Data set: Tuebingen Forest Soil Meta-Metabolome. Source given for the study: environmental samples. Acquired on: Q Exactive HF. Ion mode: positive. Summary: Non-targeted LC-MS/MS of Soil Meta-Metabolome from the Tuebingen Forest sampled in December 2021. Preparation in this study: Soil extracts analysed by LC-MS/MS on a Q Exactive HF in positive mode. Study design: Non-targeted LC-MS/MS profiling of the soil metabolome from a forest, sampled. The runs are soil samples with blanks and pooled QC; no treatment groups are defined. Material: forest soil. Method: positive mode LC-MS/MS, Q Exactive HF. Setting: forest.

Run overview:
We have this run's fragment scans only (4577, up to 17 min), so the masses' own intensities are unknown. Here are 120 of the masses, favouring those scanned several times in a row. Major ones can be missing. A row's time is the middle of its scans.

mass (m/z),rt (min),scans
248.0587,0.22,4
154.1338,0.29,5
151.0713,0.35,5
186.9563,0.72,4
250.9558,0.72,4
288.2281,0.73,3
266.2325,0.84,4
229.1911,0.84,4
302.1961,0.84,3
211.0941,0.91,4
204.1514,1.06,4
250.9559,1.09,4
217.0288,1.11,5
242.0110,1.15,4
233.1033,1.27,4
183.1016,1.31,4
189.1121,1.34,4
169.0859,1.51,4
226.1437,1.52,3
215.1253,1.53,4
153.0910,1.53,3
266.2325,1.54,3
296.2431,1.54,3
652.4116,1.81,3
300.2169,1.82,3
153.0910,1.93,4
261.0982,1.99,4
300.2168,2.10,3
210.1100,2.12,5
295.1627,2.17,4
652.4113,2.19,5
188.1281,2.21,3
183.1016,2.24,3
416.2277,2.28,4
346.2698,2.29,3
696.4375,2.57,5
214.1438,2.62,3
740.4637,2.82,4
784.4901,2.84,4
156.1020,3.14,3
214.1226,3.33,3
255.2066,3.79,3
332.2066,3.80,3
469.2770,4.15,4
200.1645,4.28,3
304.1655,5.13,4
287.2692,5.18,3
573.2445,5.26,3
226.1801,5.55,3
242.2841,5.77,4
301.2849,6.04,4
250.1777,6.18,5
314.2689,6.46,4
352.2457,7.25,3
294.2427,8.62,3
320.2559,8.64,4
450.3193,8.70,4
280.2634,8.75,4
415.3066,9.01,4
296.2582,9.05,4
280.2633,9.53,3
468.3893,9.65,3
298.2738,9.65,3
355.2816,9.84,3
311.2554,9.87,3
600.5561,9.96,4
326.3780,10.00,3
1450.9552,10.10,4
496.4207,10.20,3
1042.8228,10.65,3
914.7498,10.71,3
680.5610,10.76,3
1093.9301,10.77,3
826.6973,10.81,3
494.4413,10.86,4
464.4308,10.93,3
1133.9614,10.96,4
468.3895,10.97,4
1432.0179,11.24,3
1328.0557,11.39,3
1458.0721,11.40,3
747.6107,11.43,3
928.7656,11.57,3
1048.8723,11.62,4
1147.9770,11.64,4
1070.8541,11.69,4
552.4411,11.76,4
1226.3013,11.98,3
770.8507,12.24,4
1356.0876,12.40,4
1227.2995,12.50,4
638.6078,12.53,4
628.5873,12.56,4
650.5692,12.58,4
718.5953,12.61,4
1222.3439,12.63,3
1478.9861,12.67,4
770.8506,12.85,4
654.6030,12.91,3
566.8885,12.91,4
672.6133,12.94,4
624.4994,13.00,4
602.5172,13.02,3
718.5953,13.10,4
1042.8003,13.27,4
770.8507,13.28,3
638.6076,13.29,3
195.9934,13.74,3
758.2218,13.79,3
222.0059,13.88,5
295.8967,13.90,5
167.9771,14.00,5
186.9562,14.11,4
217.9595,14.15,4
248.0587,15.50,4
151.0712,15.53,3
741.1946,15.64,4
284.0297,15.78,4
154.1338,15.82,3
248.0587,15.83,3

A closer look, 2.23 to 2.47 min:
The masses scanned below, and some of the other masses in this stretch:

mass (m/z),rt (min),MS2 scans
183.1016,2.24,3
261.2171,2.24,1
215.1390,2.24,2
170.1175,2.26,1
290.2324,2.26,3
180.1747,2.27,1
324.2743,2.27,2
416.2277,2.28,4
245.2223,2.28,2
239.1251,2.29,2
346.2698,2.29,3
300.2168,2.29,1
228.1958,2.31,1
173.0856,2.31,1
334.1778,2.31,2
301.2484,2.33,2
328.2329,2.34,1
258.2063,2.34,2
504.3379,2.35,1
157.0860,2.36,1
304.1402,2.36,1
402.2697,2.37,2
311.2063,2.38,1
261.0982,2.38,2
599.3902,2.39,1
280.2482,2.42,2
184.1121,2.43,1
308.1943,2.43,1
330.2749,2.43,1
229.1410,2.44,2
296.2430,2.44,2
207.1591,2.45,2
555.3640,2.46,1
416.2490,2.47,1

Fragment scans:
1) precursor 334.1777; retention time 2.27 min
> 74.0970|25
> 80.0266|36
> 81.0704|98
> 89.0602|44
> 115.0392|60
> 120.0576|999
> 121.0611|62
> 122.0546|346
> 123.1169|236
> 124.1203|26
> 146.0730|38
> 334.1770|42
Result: Likely formula C16H28ClNO4 ([M+H]+, ion C16H29ClNO4+). This scan alone may not settle the call.
Peaks: m/z 81.0704 C6H9+; m/z 115.0392 C5H7O3+; m/z 120.0576 C5H11ClN+; m/z 123.1169 C9H15+; m/z 334.1770 precursor
Possible structures for C16H28ClNO4 [M+H]+ (probability): CC1(C)CC(OC(=O)CCCC(=O)O)CC(C)(C)N1CCCl (in silico) (10%); none of these (90%)

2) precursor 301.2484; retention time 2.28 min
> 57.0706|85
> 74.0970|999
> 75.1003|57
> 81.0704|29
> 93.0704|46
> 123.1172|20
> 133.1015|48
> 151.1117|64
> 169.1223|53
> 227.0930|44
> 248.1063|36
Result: Best ion formula, uncertain: C16H33N2O3+. This spectrum alone may not be enough to confirm it.
Peaks: m/z 57.0706 C4H9+; m/z 74.0970 C4H12N+; m/z 93.0704 C7H9+; m/z 133.1015 C10H13+; m/z 151.1117 C10H15O+; m/z 169.1223 C10H17O2+
Possible structures for C16H32N2O3 [M+H]+ (probability): Lys-C10:0, CCCCCCCCCC(=O)NC(CCCCN)C(=O)O (54%); none of these (46%)

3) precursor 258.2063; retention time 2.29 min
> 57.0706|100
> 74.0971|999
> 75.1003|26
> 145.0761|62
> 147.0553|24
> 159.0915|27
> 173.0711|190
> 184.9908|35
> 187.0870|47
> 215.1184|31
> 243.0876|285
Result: Best ion formula, uncertain: C14H28NO3+.
Peaks: m/z 57.0706 C4H9+; m/z 74.0971 C4H12N+

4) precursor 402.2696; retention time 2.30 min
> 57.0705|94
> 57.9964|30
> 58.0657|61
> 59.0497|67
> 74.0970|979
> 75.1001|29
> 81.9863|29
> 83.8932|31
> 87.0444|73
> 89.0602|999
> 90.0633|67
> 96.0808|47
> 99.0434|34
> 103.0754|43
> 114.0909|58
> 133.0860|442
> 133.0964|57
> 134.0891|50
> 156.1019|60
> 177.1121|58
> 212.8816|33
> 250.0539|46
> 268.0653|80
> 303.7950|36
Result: The ion is C17H40NO9+.
Peaks: m/z 57.0705 C4H9+; m/z 59.0497 C3H7O+; m/z 87.0444 C4H7O2+; m/z 89.0602 C4H9O2+; m/z 103.0754 C5H11O2+; m/z 133.0860 C6H13O3+; m/z 156.1019 C8H14NO2+; m/z 177.1121 C8H17O4+

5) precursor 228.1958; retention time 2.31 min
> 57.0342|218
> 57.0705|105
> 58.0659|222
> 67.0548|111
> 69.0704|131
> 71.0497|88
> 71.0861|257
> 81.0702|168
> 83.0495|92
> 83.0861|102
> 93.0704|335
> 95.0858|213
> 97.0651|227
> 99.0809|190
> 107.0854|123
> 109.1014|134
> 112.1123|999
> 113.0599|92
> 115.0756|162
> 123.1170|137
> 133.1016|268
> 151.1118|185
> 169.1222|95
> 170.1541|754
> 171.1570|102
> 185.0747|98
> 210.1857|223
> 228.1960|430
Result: The ion is C13H26NO2+.
Peaks: m/z 57.0342 C3H5O+; m/z 57.0705 C4H9+; m/z 58.0659 C3H8N+; m/z 67.0548 C5H7+; m/z 69.0704 C5H9+; m/z 71.0497 C4H7O+; m/z 71.0861 C5H11+; m/z 81.0702 C6H9+; m/z 83.0495 C5H7O+; m/z 83.0861 C6H11+; m/z 93.0704 C7H9+; m/z 95.0858 C7H11+; m/z 97.0651 C6H9O+; m/z 99.0809 C6H11O+; m/z 107.0854 C8H11+; m/z 109.1014 C8H13+; m/z 112.1123 C7H14N+; m/z 113.0599 C6H9O2+; m/z 115.0756 C6H11O2+; m/z 123.1170 C9H15+; m/z 133.1016 C10H13+; m/z 151.1118 C10H15O+; m/z 169.1222 C10H17O2+ (C3H9N lost); m/z 170.1541 C10H20NO+ (C3H6O lost); m/z 210.1857 C13H24NO+ (H2O lost); m/z 228.1960 precursor

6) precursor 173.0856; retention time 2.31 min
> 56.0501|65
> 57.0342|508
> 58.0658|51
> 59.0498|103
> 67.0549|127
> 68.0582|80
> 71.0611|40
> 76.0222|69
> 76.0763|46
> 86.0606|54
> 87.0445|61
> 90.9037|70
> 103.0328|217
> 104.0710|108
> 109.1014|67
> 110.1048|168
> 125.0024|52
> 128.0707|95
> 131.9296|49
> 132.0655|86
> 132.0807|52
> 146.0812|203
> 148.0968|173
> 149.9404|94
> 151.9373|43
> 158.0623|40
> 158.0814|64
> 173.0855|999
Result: Best ion formula, uncertain: C6H13N4S+. This spectrum alone may not be enough to confirm it.

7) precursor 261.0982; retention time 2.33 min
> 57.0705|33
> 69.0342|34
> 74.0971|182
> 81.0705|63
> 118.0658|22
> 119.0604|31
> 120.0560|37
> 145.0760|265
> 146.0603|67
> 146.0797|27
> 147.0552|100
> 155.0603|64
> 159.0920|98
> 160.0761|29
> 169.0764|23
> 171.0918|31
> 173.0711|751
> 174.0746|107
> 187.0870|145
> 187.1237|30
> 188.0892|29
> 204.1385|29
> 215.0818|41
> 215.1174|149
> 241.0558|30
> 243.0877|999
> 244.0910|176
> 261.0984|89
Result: Likely formula C12H12N4O3 ([M+H]+, ion C12H13N4O3+).
Peaks: m/z 81.0705 C6H9+; m/z 145.0760 C9H9N2+; m/z 146.0603 C9H8NO+; m/z 147.0552 C8H7N2O+; m/z 155.0603 C10H7N2+; m/z 159.0920 C10H11N2+; m/z 173.0711 C10H9N2O+ (C2H4N2O2 lost); m/z 187.0870 C11H11N2O+ (CH2N2O2 lost); m/z 243.0877 C12H11N4O2+ (H2O lost); m/z 261.0984 precursor

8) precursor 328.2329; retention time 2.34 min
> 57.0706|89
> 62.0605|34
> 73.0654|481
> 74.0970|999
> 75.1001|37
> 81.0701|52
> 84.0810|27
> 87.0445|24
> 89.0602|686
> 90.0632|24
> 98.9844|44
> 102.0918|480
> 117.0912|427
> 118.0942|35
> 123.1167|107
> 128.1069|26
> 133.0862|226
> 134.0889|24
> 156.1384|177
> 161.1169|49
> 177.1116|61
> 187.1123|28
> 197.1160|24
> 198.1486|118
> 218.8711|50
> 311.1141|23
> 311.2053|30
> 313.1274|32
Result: The ion is C14H34NO7+.
Peaks: m/z 57.0706 C4H9+; m/z 73.0654 C4H9O+; m/z 81.0701 C6H9+; m/z 89.0602 C4H9O2+; m/z 117.0912 C6H13O2+; m/z 123.1167 C9H15+; m/z 133.0862 C6H13O3+; m/z 156.1384 C9H18NO+; m/z 161.1169 C8H17O3+; m/z 198.1486 C11H20NO2+

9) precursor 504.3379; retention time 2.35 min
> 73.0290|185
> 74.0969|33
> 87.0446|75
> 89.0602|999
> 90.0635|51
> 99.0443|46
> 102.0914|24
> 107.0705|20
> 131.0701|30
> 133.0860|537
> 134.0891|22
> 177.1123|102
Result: Likely formula C22H46O11 ([M+NH4]+, ion C22H50NO11+).
Peaks: m/z 73.0290 C3H5O2+; m/z 87.0446 C4H7O2+; m/z 89.0602 C4H9O2+; m/z 99.0443 C5H7O2+; m/z 133.0860 C6H13O3+; m/z 177.1123 C8H17O4+
Possible structures for C22H46O11 [M+NH4]+ (probability): CCOCCOCCOCCOCCOCCOCCOCCOCCOCCOCCO (50%); CCC(O)COCCOCCOCCOCCOCCOCCOCCOCCOCCO (4%); none of these (46%)

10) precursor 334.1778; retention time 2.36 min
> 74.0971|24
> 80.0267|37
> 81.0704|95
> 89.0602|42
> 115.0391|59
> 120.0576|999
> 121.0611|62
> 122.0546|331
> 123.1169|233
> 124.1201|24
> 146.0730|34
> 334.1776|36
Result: Likely formula C16H28ClNO4 ([M+H]+, ion C16H29ClNO4+). This scan alone may not settle the call.
Peaks: m/z 81.0704 C6H9+; m/z 115.0391 C5H7O3+; m/z 120.0576 C5H11ClN+; m/z 123.1169 C9H15+; m/z 334.1776 precursor
Possible structures for C16H28ClNO4 [M+H]+ (probability): CC1(C)CC(OC(=O)CCCC(=O)O)CC(C)(C)N1CCCl (in silico) (10%); none of these (90%)

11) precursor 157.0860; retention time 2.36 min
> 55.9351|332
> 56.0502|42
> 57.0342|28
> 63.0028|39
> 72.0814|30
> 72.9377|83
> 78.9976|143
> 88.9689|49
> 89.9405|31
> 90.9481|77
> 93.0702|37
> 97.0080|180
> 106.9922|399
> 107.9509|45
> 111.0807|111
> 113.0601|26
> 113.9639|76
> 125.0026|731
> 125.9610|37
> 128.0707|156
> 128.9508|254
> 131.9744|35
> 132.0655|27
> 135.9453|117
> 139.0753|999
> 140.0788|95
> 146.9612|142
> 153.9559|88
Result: Likely formula C8H12O3 ([M+H]+, ion C8H13O3+). Much of the strong signal is not assigned to this ion.

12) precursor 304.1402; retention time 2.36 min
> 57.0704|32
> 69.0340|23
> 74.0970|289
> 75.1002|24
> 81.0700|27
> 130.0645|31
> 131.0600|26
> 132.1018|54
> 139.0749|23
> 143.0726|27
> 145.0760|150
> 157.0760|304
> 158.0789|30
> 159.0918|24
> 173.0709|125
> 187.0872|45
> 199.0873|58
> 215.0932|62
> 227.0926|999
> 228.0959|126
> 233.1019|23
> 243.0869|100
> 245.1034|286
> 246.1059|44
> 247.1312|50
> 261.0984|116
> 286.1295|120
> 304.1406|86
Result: Likely formula C14H17N5O3 ([M+H]+, ion C14H18N5O3+).
Peaks: m/z 74.0970 C4H12N+; m/z 132.1018 C6H14NO2+; m/z 145.0760 C9H9N2+; m/z 157.0760 C10H9N2+; m/z 173.0709 C10H9N2O+; m/z 187.0872 C11H11N2O+; m/z 199.0873 C12H11N2O+; m/z 215.0932 C11H11N4O+ (C3H7NO2 lost); m/z 227.0926 C12H11N4O+ (C2H7NO2 lost); m/z 245.1034 C12H13N4O2+ (C2H5NO lost); m/z 261.0984 C12H13N4O3+ (C2H5N lost); m/z 304.1406 precursor

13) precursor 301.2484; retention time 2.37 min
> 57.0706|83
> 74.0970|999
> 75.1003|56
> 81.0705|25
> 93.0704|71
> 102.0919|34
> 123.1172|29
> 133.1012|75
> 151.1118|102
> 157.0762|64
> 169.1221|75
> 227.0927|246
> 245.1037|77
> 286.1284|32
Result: Best ion formula, uncertain: C16H33N2O3+. Another ion of the same compound would help confirm this.
Peaks: m/z 57.0706 C4H9+; m/z 74.0970 C4H12N+; m/z 93.0704 C7H9+; m/z 133.1012 C10H13+; m/z 151.1118 C10H15O+; m/z 169.1221 C10H17O2+

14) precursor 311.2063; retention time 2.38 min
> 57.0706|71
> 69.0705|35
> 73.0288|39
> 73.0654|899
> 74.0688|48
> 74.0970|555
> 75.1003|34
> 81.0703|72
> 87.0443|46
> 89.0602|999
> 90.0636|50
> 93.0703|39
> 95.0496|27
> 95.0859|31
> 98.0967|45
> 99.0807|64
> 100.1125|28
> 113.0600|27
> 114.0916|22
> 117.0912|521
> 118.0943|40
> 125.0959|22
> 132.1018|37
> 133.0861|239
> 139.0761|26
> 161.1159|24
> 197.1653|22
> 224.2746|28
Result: [M+H]+ of C14H30O7; best candidate, uncertain: CCOCCOCCOCCOCCOCCOCCO. Class: Organooxygen compounds.
Peaks: m/z 57.0706 C4H9+; m/z 73.0654 C4H9O+; m/z 81.0703 C6H9+; m/z 87.0443 C4H7O2+; m/z 89.0602 C4H9O2+; m/z 99.0807 C6H11O+; m/z 117.0912 C6H13O2+; m/z 133.0861 C6H13O3+
Possible structures for C14H30O7 [M+H]+ (probability): CCOCCOCCOCCOCCOCCOCCO (62%); none of these (38%)

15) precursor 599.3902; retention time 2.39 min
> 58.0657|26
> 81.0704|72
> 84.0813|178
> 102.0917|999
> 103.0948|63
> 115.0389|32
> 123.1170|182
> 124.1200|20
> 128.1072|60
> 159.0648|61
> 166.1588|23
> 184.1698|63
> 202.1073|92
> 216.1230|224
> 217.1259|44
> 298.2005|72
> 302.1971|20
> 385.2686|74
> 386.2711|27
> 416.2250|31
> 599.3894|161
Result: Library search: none. Formula: undetermined. By mass alone: 128.1072 C7H14NO+, 123.1170 C9H15+, 102.0917 C5H12NO+, 84.0813 C5H10N+, 81.0704 C6H9+. Possible markers: 84.0813 (lysine or pipecolate immonium).

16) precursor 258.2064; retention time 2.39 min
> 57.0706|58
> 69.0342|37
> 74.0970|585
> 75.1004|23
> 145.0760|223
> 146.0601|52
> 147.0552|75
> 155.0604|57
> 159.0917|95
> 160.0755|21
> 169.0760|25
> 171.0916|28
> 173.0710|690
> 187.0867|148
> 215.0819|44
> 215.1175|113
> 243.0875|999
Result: Best ion formula, uncertain: C14H28NO3+. Much of the strong signal is not assigned to this ion.

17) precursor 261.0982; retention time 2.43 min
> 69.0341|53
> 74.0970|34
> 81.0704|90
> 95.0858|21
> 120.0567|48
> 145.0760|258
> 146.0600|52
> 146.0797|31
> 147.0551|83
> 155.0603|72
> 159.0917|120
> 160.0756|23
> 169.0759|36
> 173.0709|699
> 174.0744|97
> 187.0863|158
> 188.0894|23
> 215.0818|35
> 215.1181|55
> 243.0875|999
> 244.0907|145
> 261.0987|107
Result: Likely formula C12H12N4O3 ([M+H]+, ion C12H13N4O3+).
Peaks: m/z 69.0341 C4H5O+; m/z 81.0704 C6H9+; m/z 120.0567 C6H6N3+; m/z 145.0760 C9H9N2+; m/z 146.0600 C9H8NO+; m/z 147.0551 C8H7N2O+; m/z 155.0603 C10H7N2+; m/z 159.0917 C10H11N2+; m/z 173.0709 C10H9N2O+ (C2H4N2O2 lost); m/z 187.0863 C11H11N2O+ (CH2N2O2 lost); m/z 243.0875 C12H11N4O2+ (H2O lost); m/z 261.0987 precursor

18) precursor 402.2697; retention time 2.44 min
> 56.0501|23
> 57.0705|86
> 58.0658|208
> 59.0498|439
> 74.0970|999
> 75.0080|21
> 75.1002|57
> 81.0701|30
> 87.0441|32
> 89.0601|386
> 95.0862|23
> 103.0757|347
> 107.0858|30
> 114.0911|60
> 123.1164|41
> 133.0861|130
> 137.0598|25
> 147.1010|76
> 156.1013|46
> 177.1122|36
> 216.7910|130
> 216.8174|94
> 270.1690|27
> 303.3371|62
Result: The ion is C17H40NO9+.
Peaks: m/z 57.0705 C4H9+; m/z 59.0498 C3H7O+; m/z 89.0601 C4H9O2+; m/z 103.0757 C5H11O2+; m/z 123.1164 C9H15+; m/z 133.0861 C6H13O3+

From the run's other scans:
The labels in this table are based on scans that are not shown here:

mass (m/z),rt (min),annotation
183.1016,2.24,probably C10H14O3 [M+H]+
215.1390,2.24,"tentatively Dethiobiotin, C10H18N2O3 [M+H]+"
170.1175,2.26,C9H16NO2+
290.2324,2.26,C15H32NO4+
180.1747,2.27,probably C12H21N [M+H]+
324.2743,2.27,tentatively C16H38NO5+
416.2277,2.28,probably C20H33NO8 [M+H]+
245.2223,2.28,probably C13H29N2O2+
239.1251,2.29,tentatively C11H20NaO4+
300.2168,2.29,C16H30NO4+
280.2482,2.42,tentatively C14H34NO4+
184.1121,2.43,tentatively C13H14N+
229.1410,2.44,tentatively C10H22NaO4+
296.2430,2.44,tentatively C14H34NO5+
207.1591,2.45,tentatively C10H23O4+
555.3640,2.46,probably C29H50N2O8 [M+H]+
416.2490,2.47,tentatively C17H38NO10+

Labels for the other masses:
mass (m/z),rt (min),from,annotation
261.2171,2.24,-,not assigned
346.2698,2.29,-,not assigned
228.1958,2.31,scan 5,C13H26NO2+
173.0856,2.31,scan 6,tentatively C6H13N4S+
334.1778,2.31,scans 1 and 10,probably C16H28ClNO4 [M+H]+
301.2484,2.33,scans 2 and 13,tentatively C16H33N2O3+
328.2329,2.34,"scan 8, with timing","probably [M+NH4]+ of the molecule that gives 311.2063 (tentatively CCOCCOCCOCCOCCOCCOCCO), usually a lab contaminant"
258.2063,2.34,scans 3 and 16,tentatively C14H28NO3+
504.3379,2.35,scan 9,"probably C22H46O11 [M+NH4]+, in a PEG-type series, so probably a contaminant"
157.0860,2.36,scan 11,probably C8H12O3 [M+H]+ (the spectrum may be mixed)
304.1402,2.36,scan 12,probably C14H17N5O3 [M+H]+
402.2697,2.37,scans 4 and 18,C17H40NO9+
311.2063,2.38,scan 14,"tentatively CCOCCOCCOCCOCCOCCOCCO, C14H30O7 [M+H]+, usually a lab contaminant"
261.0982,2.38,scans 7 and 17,probably C12H12N4O3 [M+H]+
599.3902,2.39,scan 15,not assigned
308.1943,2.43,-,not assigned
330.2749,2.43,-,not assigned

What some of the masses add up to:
- At 2.38 min, 2 masses probably come from one molecule, tentatively CCOCCOCCOCCOCCOCCOCCO (C14H30O7), usually a lab contaminant: 311.2063 [M+H]+ and 328.2329 [M+NH4]+.